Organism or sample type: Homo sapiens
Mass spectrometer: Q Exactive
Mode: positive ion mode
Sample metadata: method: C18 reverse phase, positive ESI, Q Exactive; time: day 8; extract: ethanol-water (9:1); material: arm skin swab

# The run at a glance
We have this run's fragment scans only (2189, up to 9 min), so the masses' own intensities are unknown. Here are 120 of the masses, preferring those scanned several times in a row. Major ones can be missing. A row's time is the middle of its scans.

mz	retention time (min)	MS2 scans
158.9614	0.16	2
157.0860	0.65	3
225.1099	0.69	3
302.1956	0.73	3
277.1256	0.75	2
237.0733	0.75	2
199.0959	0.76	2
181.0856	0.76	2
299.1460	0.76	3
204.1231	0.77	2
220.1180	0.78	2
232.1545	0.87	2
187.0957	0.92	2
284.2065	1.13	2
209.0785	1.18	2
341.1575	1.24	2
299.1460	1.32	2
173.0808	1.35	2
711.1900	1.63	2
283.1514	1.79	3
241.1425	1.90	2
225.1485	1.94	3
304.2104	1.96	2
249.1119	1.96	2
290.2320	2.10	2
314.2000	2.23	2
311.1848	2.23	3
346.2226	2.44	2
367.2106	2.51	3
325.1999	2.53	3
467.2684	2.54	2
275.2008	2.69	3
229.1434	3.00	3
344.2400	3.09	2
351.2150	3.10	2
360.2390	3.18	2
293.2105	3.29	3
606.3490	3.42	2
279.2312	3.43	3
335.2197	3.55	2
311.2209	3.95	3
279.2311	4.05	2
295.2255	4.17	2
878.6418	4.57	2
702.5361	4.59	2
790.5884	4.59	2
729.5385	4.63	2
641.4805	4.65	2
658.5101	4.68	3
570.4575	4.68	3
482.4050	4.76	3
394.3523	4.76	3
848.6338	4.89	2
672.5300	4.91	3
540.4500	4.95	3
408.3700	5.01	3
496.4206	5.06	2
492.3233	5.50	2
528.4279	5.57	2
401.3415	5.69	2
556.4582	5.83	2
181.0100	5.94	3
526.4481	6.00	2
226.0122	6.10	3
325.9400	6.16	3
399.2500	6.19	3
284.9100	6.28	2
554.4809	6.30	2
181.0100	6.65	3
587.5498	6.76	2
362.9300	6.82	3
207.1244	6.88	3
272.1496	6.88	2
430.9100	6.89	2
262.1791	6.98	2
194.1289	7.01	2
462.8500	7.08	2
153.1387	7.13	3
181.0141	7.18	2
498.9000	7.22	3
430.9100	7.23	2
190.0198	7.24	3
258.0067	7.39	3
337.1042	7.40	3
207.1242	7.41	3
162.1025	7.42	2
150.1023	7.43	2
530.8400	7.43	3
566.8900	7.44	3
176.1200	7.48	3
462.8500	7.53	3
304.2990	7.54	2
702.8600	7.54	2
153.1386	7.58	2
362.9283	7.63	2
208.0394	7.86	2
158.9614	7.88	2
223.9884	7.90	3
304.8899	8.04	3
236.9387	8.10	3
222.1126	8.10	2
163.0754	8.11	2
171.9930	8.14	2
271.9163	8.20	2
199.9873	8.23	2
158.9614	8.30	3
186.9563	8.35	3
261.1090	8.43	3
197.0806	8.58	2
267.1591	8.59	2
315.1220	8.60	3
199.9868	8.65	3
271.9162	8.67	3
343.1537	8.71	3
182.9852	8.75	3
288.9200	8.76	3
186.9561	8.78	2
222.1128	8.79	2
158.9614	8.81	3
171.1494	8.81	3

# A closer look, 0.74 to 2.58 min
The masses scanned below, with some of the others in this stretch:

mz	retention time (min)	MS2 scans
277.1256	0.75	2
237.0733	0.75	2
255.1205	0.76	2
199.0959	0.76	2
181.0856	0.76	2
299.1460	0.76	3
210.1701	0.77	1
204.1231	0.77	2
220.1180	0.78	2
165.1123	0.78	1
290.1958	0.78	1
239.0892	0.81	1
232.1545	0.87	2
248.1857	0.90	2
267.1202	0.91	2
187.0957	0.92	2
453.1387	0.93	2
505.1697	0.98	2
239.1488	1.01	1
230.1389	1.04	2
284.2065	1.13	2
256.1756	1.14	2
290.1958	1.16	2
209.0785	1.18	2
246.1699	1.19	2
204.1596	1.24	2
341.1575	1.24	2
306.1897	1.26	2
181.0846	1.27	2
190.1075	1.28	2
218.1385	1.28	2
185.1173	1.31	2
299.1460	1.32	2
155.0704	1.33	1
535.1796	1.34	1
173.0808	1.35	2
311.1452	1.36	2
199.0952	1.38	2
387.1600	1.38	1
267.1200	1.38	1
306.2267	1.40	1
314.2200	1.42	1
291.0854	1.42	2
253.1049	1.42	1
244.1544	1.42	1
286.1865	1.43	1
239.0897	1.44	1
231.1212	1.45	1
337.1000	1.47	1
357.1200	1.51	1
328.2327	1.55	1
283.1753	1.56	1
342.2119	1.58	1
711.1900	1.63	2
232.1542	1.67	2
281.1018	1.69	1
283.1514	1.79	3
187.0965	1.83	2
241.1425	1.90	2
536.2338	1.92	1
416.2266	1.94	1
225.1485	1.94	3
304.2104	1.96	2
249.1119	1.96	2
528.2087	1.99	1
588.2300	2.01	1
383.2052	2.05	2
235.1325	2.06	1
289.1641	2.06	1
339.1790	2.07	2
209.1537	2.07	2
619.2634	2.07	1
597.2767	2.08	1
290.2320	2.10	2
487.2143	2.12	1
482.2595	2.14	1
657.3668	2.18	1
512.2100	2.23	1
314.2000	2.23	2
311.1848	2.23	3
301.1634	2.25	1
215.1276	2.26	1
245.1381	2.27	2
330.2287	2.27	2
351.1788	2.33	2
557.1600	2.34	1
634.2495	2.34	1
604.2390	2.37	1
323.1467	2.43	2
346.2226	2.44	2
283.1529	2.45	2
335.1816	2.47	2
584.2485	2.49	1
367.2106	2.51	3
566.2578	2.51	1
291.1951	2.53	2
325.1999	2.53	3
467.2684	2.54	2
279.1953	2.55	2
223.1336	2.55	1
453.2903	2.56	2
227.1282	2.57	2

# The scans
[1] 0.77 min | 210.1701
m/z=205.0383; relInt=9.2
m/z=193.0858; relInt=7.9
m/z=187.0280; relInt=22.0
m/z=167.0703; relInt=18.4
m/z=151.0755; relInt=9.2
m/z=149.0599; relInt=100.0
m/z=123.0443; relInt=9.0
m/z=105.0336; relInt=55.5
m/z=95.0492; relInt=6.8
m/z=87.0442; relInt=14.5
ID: Tentative composition C9H24NO4+. This spectrum alone may not be enough to confirm it. Much of the strong signal is not assigned to this ion.

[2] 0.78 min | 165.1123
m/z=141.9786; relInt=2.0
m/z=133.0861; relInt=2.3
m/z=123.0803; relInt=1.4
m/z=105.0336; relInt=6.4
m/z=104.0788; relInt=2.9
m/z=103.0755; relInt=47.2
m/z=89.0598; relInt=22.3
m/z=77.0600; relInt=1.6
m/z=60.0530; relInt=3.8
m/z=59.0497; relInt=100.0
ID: [M+H]+ of C7H16O4, probably Triethylene glycol monomethyl ether, COCCOCCOCCO. Class: Organooxygen compounds.
Peak assignments: 103.0755: C5H11O2+ from *CCOCCOC; 89.0598: C4H9O2+ (C3H8O2 lost); 59.0497: C3H7O+
Ranked candidates for C7H16O4 [M+H]+: Triethylene glycol monomethyl ether, COCCOCCOCCO (74%); other (26%)

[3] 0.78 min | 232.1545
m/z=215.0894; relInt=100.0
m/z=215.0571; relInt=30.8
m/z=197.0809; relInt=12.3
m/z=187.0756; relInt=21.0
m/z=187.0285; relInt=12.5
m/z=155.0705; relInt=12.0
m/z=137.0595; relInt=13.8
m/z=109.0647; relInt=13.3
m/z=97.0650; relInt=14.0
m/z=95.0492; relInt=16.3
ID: C11H22NO4+; most likely C11H18O4 as [M+NH4]+. No structure assigned. Much of the strong signal is not assigned to this ion.

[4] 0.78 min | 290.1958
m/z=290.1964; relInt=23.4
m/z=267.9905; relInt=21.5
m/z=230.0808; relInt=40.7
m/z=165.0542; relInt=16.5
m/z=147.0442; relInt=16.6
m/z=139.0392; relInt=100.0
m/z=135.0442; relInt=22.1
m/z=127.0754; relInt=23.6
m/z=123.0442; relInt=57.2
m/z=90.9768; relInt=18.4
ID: Tentative composition C14H28NO5+. This scan alone may not settle the call.
Peak assignments: 290.1964: C14H28NO5+ (precursor); 147.0442: C9H7O2+; 139.0392: C7H7O3+; 135.0442: C8H7O2+; 127.0754: C7H11O2+; 123.0442: C7H7O2+

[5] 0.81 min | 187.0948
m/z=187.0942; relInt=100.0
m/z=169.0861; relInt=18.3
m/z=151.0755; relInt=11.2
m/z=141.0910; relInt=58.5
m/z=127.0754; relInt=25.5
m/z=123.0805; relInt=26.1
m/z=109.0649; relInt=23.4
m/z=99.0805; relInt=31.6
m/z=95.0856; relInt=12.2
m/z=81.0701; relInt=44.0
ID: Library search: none. No formula scored well. Low-mass fragments fit 95.0856 C7H11+, 81.0701 C6H9+.

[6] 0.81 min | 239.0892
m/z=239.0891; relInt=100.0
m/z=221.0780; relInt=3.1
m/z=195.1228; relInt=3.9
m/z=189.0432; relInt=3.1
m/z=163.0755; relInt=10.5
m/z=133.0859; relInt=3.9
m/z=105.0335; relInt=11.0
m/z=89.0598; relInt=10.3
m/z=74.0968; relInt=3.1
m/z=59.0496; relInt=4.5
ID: Tentative composition C10H16NaO5+. This scan alone may not settle the call.
Peak assignments: 239.0891: C10H16NaO5+ (precursor); 221.0780: C10H14NaO4+ (H2O lost); 163.0755: C10H11O2+; 133.0859: C6H13O3+; 105.0335: C7H5O+; 89.0598: C4H9O2+; 59.0496: C3H7O+

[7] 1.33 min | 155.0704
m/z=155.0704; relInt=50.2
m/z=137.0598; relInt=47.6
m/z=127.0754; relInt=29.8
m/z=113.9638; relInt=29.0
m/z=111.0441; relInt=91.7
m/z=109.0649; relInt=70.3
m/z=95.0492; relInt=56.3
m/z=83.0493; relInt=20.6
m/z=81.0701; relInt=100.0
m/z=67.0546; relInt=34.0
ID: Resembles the [M+H-H2O]+ spectrum of Monomethyl glutaric acid (COC(=O)CCCC(=O)O, m/z 129.0546); the precursor differs by +C2H2. Ion formula C8H11O3+. The link is tentative.
Peak assignments: 155.0704: C8H11O3+ (precursor); 137.0598: C8H9O2+ (H2O lost); 111.0441: C6H7O2+ (C2H4O lost); 109.0649: C7H9O+ (CH2O2 lost); 95.0492: C6H7O+ (C2H4O2 lost); 83.0493: C5H7O+ (C3H4O2 lost); 81.0701: C6H9+ (C2H2O3 lost); 67.0546: C5H7+ (C3H4O3 lost)

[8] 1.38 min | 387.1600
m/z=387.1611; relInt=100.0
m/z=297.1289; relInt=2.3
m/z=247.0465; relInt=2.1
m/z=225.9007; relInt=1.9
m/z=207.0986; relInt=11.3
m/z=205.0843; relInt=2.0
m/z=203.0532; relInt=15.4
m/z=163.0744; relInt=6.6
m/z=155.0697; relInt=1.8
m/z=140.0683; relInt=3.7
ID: C16H28NaO9+; most likely C16H28O9 as [M+Na]+. No structure assigned.
Peak assignments: 387.1611: C16H28NaO9+ (precursor); 247.0465: C9H11O8+; 207.0986: C10H16NaO3+; 205.0843: C10H14NaO3+; 203.0532: C6H12NaO6+; 163.0744: C10H11O2+; 155.0697: C8H11O3+

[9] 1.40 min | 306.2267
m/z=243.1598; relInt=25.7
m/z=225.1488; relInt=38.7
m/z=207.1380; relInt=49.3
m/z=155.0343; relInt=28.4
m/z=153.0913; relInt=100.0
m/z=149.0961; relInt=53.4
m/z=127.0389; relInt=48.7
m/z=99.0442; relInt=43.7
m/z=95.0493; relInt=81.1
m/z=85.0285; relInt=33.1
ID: Tentative composition C15H32NO5+.
Peak assignments: 243.1598: C13H23O4+; 225.1488: C13H21O3+; 207.1380: C13H19O2+; 153.0913: C9H13O2+; 149.0961: C10H13O+; 127.0389: C6H7O3+; 99.0442: C5H7O2+; 95.0493: C6H7O+; 85.0285: C4H5O2+

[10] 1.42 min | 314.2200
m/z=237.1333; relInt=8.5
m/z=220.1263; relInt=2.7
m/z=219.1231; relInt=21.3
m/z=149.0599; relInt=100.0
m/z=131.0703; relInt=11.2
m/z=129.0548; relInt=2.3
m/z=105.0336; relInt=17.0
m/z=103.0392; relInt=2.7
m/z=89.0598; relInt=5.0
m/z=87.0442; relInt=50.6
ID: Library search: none. No formula scored well. Low-mass fragments fit 89.0598 C4H9O2+, 87.0442 C4H7O2+.

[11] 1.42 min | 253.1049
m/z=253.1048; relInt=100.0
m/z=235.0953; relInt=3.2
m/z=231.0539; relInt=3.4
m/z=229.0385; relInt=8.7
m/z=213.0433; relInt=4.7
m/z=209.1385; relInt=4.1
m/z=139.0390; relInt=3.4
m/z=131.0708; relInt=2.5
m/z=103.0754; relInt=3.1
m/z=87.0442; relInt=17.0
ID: C11H18NaO5+; most likely C11H18O5 as [M+Na]+. No structure assigned.
Peak assignments: 253.1048: C11H18NaO5+ (precursor); 235.0953: C11H16NaO4+ (H2O lost); 139.0390: C7H7O3+; 131.0708: C6H11O3+; 103.0754: C5H11O2+; 87.0442: C4H7O2+

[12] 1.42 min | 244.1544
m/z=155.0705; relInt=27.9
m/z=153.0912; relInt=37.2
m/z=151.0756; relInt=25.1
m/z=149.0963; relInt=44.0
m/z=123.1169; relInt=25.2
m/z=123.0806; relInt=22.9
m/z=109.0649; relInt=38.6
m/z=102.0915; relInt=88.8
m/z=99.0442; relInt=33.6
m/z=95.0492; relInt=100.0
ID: Tentative composition C12H22NO4+. This scan alone may not settle the call.
Peak assignments: 155.0705: C8H11O3+ (C4H11NO lost); 153.0912: C9H13O2+ (C3H9NO2 lost); 151.0756: C9H11O2+; 149.0963: C10H13O+; 123.1169: C9H15+; 109.0649: C7H9O+; 99.0442: C5H7O2+; 95.0492: C6H7O+

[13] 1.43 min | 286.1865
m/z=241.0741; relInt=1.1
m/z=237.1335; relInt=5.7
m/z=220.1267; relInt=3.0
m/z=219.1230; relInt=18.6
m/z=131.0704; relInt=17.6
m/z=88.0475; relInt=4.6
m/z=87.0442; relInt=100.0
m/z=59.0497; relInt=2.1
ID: Tentative composition C11H28NO7+. This scan alone may not settle the call.
Peak assignments: 237.1335: C10H21O6+; 219.1230: C10H19O5+; 131.0704: C6H11O3+; 87.0442: C4H7O2+
Ranked candidates for C11H24O7 [M+NH4]+: COC(O)COCCOCCOCCOCCO (10%); other (90%)

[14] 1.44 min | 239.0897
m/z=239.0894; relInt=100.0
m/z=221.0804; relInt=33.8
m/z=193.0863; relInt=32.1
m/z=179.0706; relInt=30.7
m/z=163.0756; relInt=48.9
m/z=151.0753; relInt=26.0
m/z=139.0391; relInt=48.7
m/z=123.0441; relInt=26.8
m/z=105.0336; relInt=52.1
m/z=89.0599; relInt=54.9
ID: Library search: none. No formula scored well. Neutral losses: H2O to 221.0804. Low-mass fragments fit 89.0599 C4H9O2+.

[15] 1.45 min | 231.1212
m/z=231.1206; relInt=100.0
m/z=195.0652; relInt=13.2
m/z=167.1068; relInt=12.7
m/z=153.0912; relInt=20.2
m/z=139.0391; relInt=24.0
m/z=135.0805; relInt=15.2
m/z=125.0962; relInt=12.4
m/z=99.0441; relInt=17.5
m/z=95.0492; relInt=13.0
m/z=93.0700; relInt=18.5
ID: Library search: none. No formula scored well. Low-mass fragments fit 93.0700 C7H9+.

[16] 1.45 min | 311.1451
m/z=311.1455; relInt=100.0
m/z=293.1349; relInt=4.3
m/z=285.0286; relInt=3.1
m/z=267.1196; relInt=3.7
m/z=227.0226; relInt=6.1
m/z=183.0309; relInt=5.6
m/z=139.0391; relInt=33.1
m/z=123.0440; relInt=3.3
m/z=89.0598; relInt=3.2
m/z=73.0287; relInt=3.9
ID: Tentative composition C14H24NaO6+. This scan alone may not settle the call.
Peak assignments: 311.1455: C14H24NaO6+ (precursor); 293.1349: C14H22NaO5+ (H2O lost); 267.1196: C12H20NaO5+ (C2H4O lost); 139.0391: C7H7O3+; 123.0440: C7H7O2+; 89.0598: C4H9O2+; 73.0287: C3H5O2+

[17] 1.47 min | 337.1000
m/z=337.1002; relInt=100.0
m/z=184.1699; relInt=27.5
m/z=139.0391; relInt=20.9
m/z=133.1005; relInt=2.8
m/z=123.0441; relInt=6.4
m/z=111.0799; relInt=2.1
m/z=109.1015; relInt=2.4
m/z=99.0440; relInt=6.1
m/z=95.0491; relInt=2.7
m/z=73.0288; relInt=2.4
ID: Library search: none. No formula scored well. Low-mass fragments fit 133.1005 C10H13+, 109.1015 C8H13+, 73.0288 C3H5O2+.

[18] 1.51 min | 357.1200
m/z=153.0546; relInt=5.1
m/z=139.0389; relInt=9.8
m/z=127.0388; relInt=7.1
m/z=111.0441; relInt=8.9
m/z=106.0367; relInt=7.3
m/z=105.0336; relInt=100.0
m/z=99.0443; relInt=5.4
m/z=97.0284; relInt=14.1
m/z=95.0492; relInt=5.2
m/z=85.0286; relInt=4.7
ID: C16H21O9+; most likely C16H20O9 as [M+H]+. No structure assigned.
Peak assignments: 153.0546: C8H9O3+; 139.0389: C7H7O3+; 127.0388: C6H7O3+; 111.0441: C6H7O2+; 105.0336: C7H5O+; 99.0443: C5H7O2+; 97.0284: C5H5O2+; 95.0492: C6H7O+; 85.0286: C4H5O2+

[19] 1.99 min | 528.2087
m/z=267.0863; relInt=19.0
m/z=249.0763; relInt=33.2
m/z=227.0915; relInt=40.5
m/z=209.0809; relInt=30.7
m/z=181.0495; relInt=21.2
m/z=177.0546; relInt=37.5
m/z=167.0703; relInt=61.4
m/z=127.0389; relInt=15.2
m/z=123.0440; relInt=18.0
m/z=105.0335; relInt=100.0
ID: C24H34NO12+; most likely C24H30O12 as [M+NH4]+. No structure assigned.
Peak assignments: 267.0863: C13H15O6+; 249.0763: C13H13O5+; 227.0915: C11H15O5+; 209.0809: C11H13O4+; 181.0495: C9H9O4+; 177.0546: C10H9O3+; 167.0703: C9H11O3+; 127.0389: C6H7O3+; 123.0440: C7H7O2+; 105.0335: C7H5O+

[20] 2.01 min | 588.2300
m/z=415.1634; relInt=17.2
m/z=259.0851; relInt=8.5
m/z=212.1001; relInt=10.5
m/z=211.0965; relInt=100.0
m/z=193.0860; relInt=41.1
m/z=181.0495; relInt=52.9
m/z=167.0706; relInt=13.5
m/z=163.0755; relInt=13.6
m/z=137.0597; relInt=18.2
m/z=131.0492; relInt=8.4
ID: C26H38NO14+; most likely C26H34O14 as [M+NH4]+. No structure assigned.
Peak assignments: 211.0965: C11H15O4+; 193.0860: C11H13O3+; 181.0495: C9H9O4+; 167.0706: C9H11O3+; 163.0755: C10H11O2+; 137.0597: C8H9O2+; 131.0492: C9H7O+

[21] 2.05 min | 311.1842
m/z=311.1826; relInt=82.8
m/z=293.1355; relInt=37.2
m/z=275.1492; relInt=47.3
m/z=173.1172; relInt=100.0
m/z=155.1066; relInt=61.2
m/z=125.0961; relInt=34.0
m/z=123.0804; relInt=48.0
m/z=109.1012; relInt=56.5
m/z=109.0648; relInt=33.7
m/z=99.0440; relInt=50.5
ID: Ion formula C17H27O5+; adduct and structure open. Another ion of the same compound would help confirm this.
Peak assignments: 311.1826: C17H27O5+ (precursor); 173.1172: C9H17O3+; 155.1066: C9H15O2+; 109.1012: C8H13+; 109.0648: C7H9O+; 99.0440: C5H7O2+

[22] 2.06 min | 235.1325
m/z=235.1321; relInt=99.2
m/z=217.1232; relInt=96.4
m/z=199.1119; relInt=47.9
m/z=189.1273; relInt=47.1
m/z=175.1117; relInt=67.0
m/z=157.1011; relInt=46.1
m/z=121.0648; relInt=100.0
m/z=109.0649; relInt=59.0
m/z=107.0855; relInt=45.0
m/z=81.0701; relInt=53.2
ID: Ion formula C14H19O3+; adduct and structure open.
Peak assignments: 235.1321: C14H19O3+ (precursor); 217.1232: C14H17O2+ (H2O lost); 199.1119: C14H15O+ (2 H2O lost); 189.1273: C13H17O+ (CH2O2 lost); 175.1117: C12H15O+ (C2H4O2 lost); 157.1011: C12H13+ (C2H6O3 lost); 121.0648: C8H9O+; 109.0649: C7H9O+; 107.0855: C8H11+; 81.0701: C6H9+

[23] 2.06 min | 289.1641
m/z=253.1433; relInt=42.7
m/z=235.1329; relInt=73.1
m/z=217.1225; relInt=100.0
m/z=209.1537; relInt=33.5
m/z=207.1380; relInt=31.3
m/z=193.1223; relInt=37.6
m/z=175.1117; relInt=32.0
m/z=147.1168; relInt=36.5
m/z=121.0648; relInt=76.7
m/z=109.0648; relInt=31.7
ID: C14H25O6+; most likely C14H24O6 as [M+H]+. No structure assigned.
Peak assignments: 253.1433: C14H21O4+ (2 H2O lost); 235.1329: C14H19O3+ (3 H2O lost); 217.1225: C14H17O2+; 209.1537: C13H21O2+ (CH4O4 lost); 207.1380: C13H19O2+; 193.1223: C12H17O2+; 175.1117: C12H15O+; 147.1168: C11H15+; 121.0648: C8H9O+; 109.0648: C7H9O+
Ranked candidates for C14H24O6 [M+H]+: 3,10-dihydroxy-4,9-dimethyldodec-6-enedioic acid, CC(CC=CCC(C)C(O)CC(=O)O)C(O)CC(=O)O (30%); other (70%)

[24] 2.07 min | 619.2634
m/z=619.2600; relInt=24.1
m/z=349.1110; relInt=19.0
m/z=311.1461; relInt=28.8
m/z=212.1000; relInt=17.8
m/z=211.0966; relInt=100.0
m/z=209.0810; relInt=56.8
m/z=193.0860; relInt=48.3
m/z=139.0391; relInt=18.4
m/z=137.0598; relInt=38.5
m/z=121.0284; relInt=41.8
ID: Tentative composition C28H43O15+.
Peak assignments: 619.2600: C28H43O15+ (precursor); 349.1110: C14H21O10+; 211.0966: C11H15O4+; 209.0810: C11H13O4+; 193.0860: C11H13O3+; 139.0391: C7H7O3+; 137.0598: C8H9O2+; 121.0284: C7H5O2+

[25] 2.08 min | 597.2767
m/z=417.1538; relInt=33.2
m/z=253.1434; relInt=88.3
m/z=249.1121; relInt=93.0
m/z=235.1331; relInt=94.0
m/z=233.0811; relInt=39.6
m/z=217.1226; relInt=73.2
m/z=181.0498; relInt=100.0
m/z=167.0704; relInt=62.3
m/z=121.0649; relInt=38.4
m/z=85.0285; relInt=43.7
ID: Ion formula C26H45O15+; adduct and structure open. Another ion of the same compound would help confirm this.
Peak assignments: 253.1434: C14H21O4+; 249.1121: C14H17O4+; 235.1331: C14H19O3+; 233.0811: C13H13O4+; 217.1226: C14H17O2+; 181.0498: C9H9O4+; 167.0704: C9H11O3+; 121.0649: C8H9O+; 85.0285: C4H5O2+

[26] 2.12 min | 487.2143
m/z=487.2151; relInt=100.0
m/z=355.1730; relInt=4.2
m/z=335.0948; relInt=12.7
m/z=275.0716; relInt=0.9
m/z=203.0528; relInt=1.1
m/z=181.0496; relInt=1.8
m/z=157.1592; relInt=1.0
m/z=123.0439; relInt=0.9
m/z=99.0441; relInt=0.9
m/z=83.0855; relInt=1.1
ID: C21H36NaO11+; most likely C21H36O11 as [M+Na]+. No structure assigned.
Peak assignments: 487.2151: C21H36NaO11+ (precursor); 355.1730: C16H28NaO7+; 335.0948: C11H20NaO10+; 203.0528: C6H12NaO6+; 181.0496: C9H9O4+; 157.1592: C10H21O+; 123.0439: C7H7O2+; 99.0441: C5H7O2+; 83.0855: C6H11+

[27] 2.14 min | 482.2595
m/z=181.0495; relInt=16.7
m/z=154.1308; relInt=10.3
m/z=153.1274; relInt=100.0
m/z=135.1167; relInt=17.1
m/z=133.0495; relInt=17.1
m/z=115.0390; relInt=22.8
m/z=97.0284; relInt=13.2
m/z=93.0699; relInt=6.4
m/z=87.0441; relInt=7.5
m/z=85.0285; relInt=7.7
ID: Elutes with scan 26, and together they fit one molecule, C21H36O11, as [M+Na]+ there and [M+NH4]+ here. So this ion is probably C21H40NO11+.
Peak assignments: 153.1274: C10H17O+; 135.1167: C10H15+; 133.0495: C5H9O4+; 115.0390: C5H7O3+; 97.0284: C5H5O2+; 93.0699: C7H9+; 87.0441: C4H7O2+; 85.0285: C4H5O2+

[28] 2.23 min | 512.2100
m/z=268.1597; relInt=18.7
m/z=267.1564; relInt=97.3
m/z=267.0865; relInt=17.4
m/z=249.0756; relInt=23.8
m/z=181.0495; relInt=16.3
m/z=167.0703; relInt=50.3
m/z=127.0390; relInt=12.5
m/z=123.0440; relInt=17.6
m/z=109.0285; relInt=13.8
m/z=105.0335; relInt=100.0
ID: C24H34NO11+; most likely C24H30O11 as [M+NH4]+. No structure assigned.
Peak assignments: 267.0865: C13H15O6+; 249.0756: C13H13O5+; 181.0495: C9H9O4+; 167.0703: C9H11O3+; 127.0390: C6H7O3+; 123.0440: C7H7O2+; 109.0285: C6H5O2+; 105.0335: C7H5O+

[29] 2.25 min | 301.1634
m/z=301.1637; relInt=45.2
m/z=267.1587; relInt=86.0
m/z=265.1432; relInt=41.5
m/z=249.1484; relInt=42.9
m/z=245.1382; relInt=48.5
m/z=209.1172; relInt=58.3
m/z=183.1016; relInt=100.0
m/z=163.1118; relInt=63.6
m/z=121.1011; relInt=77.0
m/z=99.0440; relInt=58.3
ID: Ion formula C15H25O6+; adduct and structure open.
Peak assignments: 301.1637: C15H25O6+ (precursor); 265.1432: C15H21O4+ (2 H2O lost); 245.1382: C12H21O5+ (C3H4O lost); 209.1172: C12H17O3+ (C3H8O3 lost); 183.1016: C10H15O3+; 163.1118: C11H15O+; 99.0440: C5H7O2+

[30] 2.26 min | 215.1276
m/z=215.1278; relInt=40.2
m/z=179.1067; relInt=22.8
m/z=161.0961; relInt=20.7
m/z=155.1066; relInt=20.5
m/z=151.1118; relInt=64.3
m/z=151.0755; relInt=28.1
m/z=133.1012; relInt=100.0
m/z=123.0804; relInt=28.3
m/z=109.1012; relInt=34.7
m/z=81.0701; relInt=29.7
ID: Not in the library, but it fragments like Dodecanedioic acid (O=C(O)CCCCCCCCCCC(=O)O) offset by -16.0313 = -CH4. Formula C11H18O4, [M+H]+. Treat the relationship as a lead only.
Peak assignments: 215.1278: C11H19O4+ (precursor); 179.1067: C11H15O2+ (2 H2O lost); 161.0961: C11H13O+ (3 H2O lost); 151.1118: C10H15O+ (CH2O2 + H2O lost); 133.1012: C10H13+; 109.1012: C8H13+; 81.0701: C6H9+

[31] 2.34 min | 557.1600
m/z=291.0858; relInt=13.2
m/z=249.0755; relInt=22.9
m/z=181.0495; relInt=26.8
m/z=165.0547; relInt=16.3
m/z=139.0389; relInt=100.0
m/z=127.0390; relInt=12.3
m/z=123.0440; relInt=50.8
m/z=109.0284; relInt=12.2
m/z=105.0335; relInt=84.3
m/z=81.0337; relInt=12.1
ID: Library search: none. Ranked ion formulas (unconfirmed): C35H25O7+, score 0.29; C23H29N2O14+, score 0.14.

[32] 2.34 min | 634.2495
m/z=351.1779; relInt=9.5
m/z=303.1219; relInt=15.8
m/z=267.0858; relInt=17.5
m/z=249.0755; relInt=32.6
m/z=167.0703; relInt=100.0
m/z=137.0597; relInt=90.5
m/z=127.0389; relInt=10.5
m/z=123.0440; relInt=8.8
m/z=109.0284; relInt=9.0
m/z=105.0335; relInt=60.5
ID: C31H40NO13+; most likely C31H36O13 as [M+NH4]+. No structure assigned.
Peak assignments: 303.1219: C17H19O5+; 267.0858: C13H15O6+; 249.0755: C13H13O5+; 167.0703: C9H11O3+; 137.0597: C8H9O2+; 127.0389: C6H7O3+; 123.0440: C7H7O2+; 109.0284: C6H5O2+; 105.0335: C7H5O+

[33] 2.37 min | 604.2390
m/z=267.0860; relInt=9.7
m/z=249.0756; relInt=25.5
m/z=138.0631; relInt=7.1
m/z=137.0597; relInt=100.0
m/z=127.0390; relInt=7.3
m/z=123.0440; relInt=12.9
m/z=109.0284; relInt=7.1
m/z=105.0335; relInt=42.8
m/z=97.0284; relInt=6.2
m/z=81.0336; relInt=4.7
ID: C30H38NO12+; most likely C30H34O12 as [M+NH4]+. No structure assigned.
Peak assignments: 267.0860: C13H15O6+; 249.0756: C13H13O5+; 137.0597: C8H9O2+; 127.0390: C6H7O3+; 123.0440: C7H7O2+; 109.0284: C6H5O2+; 105.0335: C7H5O+; 97.0284: C5H5O2+; 81.0336: C5H5O+

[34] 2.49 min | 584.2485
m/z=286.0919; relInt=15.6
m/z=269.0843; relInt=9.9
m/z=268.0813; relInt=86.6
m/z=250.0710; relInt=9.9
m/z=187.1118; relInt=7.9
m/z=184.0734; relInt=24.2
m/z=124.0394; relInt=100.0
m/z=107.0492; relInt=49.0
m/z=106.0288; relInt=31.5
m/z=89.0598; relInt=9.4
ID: Ion formula C31H38NO10+; adduct and structure open.
Peak assignments: 286.0919: C12H16NO7+; 268.0813: C12H14NO6+; 250.0710: C12H12NO5+; 187.1118: C13H15O+; 124.0394: C6H6NO2+; 107.0492: C7H7O+; 106.0288: C6H4NO+; 89.0598: C4H9O2+

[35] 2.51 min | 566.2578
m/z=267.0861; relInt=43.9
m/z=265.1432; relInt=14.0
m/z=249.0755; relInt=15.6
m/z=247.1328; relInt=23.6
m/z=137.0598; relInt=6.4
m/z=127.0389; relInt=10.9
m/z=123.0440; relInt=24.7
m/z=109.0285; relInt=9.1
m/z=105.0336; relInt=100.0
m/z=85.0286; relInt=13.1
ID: C28H40NO11+; most likely C28H36O11 as [M+NH4]+. No structure assigned.
Peak assignments: 267.0861: C13H15O6+; 265.1432: C15H21O4+; 249.0755: C13H13O5+; 247.1328: C15H19O3+; 137.0598: C8H9O2+; 127.0389: C6H7O3+; 123.0440: C7H7O2+; 109.0285: C6H5O2+; 105.0336: C7H5O+; 85.0286: C4H5O2+

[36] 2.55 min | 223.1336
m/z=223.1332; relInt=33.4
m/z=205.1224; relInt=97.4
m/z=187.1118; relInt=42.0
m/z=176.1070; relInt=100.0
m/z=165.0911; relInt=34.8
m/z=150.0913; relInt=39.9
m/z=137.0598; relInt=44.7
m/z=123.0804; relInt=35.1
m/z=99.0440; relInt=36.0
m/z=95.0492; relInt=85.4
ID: Ion formula C13H19O3+; adduct and structure open.
Peak assignments: 223.1332: C13H19O3+ (precursor); 205.1224: C13H17O2+ (H2O lost); 187.1118: C13H15O+ (2 H2O lost); 165.0911: C10H13O2+ (C3H6O lost); 137.0598: C8H9O2+ (C5H10O lost); 99.0440: C5H7O2+; 95.0492: C6H7O+

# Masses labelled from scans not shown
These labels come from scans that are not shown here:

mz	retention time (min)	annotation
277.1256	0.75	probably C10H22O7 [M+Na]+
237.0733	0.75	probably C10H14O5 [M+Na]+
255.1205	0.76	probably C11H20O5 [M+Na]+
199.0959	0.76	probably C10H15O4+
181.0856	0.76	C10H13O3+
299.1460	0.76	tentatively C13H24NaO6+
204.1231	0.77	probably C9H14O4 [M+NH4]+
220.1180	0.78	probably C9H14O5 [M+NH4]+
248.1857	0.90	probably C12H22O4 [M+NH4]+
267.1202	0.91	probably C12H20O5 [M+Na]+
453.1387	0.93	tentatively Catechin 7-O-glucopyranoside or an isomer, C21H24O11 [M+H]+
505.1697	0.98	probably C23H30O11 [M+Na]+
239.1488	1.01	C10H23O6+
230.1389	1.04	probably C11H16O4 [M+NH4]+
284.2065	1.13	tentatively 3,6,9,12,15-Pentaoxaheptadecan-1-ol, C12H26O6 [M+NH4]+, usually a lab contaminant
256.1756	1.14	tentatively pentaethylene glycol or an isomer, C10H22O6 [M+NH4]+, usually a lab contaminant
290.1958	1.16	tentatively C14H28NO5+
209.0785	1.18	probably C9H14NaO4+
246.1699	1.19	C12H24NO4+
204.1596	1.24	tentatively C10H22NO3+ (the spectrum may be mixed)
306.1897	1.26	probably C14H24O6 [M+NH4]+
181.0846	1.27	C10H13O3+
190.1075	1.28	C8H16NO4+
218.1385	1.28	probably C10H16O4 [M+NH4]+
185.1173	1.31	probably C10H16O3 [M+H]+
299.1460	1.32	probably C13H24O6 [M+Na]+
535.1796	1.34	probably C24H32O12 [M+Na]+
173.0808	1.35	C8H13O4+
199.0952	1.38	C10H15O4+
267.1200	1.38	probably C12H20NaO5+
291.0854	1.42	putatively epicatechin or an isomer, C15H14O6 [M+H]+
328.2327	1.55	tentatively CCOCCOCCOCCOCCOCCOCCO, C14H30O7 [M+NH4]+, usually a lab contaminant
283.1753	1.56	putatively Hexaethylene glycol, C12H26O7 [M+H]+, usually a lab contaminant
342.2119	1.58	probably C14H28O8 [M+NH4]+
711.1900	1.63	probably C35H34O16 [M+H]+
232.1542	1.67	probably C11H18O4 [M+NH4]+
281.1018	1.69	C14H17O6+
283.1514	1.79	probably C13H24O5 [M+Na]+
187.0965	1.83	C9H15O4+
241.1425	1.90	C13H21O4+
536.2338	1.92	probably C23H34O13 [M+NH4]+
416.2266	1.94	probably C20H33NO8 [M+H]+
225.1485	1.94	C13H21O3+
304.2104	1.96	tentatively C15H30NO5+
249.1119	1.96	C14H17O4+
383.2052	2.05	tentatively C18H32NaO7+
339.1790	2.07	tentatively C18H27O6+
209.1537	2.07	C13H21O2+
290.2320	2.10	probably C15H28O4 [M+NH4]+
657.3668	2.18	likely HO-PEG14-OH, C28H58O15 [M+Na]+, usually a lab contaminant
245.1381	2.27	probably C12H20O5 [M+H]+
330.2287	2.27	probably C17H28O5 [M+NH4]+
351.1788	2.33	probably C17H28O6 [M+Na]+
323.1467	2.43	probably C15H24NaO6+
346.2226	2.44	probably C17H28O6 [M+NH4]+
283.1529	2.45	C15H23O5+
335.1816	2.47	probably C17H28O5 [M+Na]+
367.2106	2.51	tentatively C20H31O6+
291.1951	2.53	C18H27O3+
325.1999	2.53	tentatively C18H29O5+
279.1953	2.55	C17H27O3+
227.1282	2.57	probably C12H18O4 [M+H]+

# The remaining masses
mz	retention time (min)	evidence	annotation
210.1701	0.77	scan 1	tentatively C9H24NO4+ (the spectrum may be mixed)
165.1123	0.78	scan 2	likely Triethylene glycol monomethyl ether, C7H16O4 [M+H]+, usually a lab contaminant
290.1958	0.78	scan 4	tentatively C14H28NO5+
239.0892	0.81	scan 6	tentatively C10H16NaO5+
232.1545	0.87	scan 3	probably C11H18O4 [M+NH4]+ (the spectrum may be mixed)
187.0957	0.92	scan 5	unassigned
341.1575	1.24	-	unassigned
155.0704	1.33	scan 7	C8H11O3+
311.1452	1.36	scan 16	tentatively C14H24NaO6+
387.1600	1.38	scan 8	probably C16H28O9 [M+Na]+
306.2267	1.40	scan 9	tentatively C15H32NO5+
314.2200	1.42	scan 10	unassigned
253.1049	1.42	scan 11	probably C11H18O5 [M+Na]+
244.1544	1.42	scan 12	tentatively C12H22NO4+
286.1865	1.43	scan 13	tentatively C11H28NO7+
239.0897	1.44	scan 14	unassigned
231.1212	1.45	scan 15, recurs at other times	unassigned (perhaps background, or a peak's tail)
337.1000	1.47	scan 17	unassigned
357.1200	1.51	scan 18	probably C16H20O9 [M+H]+
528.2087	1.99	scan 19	probably C24H30O12 [M+NH4]+
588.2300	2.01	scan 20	probably C26H34O14 [M+NH4]+
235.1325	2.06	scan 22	C14H19O3+
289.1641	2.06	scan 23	probably C14H24O6 [M+H]+
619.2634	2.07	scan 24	tentatively C28H43O15+
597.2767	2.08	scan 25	probably C26H45O15+
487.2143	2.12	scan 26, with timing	probably [M+Na]+ of the molecule that gives 482.2595 (C21H36O11)
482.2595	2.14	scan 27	probably C21H36O11 [M+NH4]+
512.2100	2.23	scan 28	probably C24H30O11 [M+NH4]+
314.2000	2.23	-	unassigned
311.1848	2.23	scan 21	probably C17H27O5+
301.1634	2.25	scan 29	C15H25O6+
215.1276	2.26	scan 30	probably C11H18O4 [M+H]+
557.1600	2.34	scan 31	unassigned
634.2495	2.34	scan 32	probably C31H36O13 [M+NH4]+
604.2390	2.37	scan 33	probably C30H34O12 [M+NH4]+
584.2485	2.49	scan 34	C31H38NO10+
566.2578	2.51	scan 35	probably C28H36O11 [M+NH4]+
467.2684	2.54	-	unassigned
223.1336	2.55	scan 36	C13H19O3+
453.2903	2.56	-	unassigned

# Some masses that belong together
- At 2.14 min, 2 masses probably come from one molecule, C21H36O11: 482.2595 [M+NH4]+ and 487.2143 [M+Na]+.